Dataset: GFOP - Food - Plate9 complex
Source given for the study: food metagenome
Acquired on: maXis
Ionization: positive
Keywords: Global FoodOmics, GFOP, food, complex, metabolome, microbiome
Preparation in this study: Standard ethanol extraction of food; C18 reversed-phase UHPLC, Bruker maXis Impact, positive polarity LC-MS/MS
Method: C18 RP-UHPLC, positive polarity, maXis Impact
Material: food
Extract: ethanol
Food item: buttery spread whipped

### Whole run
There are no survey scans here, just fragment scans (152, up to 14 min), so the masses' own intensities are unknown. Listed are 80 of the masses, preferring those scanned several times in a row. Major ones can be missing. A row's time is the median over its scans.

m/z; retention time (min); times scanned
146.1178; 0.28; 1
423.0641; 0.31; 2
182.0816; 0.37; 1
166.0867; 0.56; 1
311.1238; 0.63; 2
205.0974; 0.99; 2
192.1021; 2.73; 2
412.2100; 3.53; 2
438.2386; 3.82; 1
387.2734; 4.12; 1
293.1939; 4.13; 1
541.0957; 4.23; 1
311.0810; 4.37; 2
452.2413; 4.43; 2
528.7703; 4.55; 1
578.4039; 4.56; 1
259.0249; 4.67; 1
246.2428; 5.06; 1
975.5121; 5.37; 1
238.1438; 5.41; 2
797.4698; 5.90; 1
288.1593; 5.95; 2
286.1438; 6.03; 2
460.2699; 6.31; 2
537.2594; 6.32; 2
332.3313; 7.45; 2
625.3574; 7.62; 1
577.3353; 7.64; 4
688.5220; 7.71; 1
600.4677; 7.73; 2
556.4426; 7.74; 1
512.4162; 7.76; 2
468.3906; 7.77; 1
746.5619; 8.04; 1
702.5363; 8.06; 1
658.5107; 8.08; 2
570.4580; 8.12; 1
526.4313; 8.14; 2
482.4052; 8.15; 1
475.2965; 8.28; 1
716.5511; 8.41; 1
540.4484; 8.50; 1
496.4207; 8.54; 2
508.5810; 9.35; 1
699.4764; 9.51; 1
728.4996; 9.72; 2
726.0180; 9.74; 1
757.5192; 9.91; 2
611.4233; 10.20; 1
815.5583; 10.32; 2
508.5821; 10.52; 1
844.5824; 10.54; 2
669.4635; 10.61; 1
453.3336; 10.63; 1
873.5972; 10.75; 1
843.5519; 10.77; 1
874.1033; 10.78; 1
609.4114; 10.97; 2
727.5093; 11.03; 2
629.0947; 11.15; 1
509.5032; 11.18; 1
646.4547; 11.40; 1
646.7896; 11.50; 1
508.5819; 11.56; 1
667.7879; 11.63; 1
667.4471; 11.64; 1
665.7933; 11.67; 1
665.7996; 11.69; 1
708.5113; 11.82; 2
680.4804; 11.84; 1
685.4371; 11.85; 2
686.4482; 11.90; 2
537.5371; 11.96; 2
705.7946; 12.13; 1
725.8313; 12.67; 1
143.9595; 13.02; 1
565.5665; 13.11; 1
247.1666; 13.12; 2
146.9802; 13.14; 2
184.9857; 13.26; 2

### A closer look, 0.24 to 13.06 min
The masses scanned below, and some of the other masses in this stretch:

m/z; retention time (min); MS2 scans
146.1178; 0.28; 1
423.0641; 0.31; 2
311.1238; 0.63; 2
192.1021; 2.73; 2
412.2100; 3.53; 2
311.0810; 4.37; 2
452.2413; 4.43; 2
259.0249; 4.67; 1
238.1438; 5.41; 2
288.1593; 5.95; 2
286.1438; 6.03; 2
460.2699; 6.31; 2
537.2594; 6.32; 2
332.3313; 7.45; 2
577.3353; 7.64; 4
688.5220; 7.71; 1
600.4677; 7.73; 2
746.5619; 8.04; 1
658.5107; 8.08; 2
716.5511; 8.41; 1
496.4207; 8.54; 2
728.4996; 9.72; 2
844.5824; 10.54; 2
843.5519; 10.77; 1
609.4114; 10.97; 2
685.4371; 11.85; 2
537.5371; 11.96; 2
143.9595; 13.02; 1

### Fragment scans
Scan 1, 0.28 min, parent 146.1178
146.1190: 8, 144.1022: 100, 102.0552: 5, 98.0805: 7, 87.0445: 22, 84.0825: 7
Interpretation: Composition C7H16NO2+; not identified further.

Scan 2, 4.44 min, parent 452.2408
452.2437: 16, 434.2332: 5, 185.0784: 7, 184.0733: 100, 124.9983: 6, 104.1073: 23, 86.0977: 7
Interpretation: A weak lead: LPC 12:2;O, C20H38NO8P, [M+H]+.
Peaks: m/z 104.1073 C5H14NO+; m/z 184.0733 C5H15NO4P+; m/z 434.2332 C20H37NO7P+ (H2O lost); m/z 452.2437 precursor

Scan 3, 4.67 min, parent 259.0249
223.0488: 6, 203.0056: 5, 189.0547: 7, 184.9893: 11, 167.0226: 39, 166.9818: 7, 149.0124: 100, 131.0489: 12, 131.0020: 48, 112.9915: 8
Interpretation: Likely metal adduct ion.

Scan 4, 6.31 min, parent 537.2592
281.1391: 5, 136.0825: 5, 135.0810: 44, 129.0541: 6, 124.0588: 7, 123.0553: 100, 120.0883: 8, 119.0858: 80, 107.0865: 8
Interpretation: Fragments with one fitting formula: 135.0810 C9H11O+, 119.0858 C9H11+, 107.0865 C8H11+.

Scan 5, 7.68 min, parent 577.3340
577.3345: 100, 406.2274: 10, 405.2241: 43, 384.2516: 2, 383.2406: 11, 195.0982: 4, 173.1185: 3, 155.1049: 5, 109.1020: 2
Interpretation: Tentative composition C30H50NaO9+.
Peaks: m/z 109.1020 C8H13+; m/z 155.1049 C7H16NaO2+; m/z 195.0982 C9H16NaO3+; m/z 383.2406 C19H36NaO6+; m/z 405.2241 C21H34NaO6+; m/z 577.3345 precursor

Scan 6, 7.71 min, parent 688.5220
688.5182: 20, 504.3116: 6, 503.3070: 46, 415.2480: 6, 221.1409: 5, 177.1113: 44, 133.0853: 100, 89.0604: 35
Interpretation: C34H74NO12+; most likely C34H70O12 as [M+NH4]+. No structure assigned.
Peaks: m/z 89.0604 C4H9O2+; m/z 133.0853 C6H13O3+; m/z 177.1113 C8H17O4+; m/z 503.3070 C22H47O12+; m/z 688.5182 precursor
Possible structures for C34H70O12 [M+NH4]+ (probability): CCCCCCCCCCCCOCCOCCOCCOCCOCCOCCOCCOCCOCCOCCOCCO 0.36; CCCCCCCCCCC(C)OCCOCCOCCOCCOCCOCCOCCOCCOCCOCCOCCO (in silico) 0.04; none of these 0.60

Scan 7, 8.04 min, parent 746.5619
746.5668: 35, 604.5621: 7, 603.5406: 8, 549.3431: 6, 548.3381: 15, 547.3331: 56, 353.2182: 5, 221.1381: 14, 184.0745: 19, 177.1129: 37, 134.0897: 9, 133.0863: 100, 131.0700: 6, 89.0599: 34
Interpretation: Tentative composition C37H80NO13+.
Peaks: m/z 89.0599 C4H9O2+; m/z 131.0700 C6H11O3+; m/z 133.0863 C6H13O3+; m/z 177.1129 C8H17O4+; m/z 221.1381 C10H21O5+; m/z 353.2182 C16H33O8+; m/z 547.3331 C24H51O13+; m/z 746.5668 precursor
Possible structures for C37H76O13 [M+NH4]+ (probability): CCCCCCCCCCCCCOCCOCCOCCOCCOCCOCCOCCOCCOCCOCCOCCOCCO 0.16; CCCCCCCCCCCC(C)OCCOCCOCCOCCOCCOCCOCCOCCOCCOCCOCCOCCO (in silico) 0.06; none of these 0.78

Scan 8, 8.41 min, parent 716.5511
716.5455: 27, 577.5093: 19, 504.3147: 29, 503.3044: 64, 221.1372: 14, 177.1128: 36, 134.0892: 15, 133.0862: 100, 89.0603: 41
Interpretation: C36H78NO12+; most likely C36H74O12 as [M+NH4]+. No structure assigned.
Peaks: m/z 89.0603 C4H9O2+; m/z 133.0862 C6H13O3+; m/z 177.1128 C8H17O4+; m/z 221.1372 C10H21O5+; m/z 503.3044 C22H47O12+; m/z 716.5455 precursor
Possible structures for C36H74O12 [M+NH4]+ (probability): CCCCCCCCCCCCCCOCCOCCOCCOCCOCCOCCOCCOCCOCCOCCOCCO 0.46; none of these 0.54

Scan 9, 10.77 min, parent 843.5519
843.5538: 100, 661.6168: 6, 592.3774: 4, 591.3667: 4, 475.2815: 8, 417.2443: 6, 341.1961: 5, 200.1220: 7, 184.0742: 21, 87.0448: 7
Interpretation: Tentative composition C44H80N2O11P+.
Peaks: m/z 87.0448 C4H7O2+; m/z 184.0742 C5H15NO4P+; m/z 341.1961 C18H29O6+; m/z 592.3774 C33H55NO6P+; m/z 843.5538 precursor

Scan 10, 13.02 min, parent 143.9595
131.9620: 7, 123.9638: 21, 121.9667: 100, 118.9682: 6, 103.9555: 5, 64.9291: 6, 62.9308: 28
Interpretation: Likely inorganic or metal-containing ion.

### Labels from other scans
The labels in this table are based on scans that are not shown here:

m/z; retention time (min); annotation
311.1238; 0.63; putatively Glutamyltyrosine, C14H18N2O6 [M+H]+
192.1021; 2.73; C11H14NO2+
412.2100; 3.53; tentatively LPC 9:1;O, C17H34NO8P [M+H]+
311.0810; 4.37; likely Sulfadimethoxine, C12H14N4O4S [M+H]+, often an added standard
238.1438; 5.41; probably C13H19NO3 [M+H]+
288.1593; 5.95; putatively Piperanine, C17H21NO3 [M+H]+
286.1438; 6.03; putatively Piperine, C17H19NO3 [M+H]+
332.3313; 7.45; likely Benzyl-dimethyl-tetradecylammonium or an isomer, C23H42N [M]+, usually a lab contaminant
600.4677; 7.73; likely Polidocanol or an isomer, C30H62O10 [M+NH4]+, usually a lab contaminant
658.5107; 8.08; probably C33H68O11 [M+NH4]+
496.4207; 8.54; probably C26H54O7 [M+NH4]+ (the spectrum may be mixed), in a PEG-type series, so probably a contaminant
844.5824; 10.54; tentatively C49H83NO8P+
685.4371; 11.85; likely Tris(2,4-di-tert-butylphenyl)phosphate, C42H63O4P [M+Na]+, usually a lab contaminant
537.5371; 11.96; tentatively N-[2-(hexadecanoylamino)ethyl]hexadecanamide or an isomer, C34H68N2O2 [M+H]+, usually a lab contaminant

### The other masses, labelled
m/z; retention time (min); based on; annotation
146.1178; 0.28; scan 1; probably C7H16NO2+
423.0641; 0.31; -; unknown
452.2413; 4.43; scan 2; tentatively LPC 12:2;O, C20H38NO8P [M+H]+
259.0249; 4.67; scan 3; probably a metal adduct ion
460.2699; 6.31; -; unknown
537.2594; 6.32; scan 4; unknown
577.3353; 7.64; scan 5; tentatively C30H50NaO9+
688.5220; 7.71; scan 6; probably C34H70O12 [M+NH4]+
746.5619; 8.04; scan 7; tentatively C37H80NO13+
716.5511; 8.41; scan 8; probably C36H74O12 [M+NH4]+, in a PEG-type series, so probably a contaminant
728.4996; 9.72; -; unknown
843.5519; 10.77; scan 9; tentatively C44H80N2O11P+
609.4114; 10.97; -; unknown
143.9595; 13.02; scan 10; probably an inorganic or metal-containing ion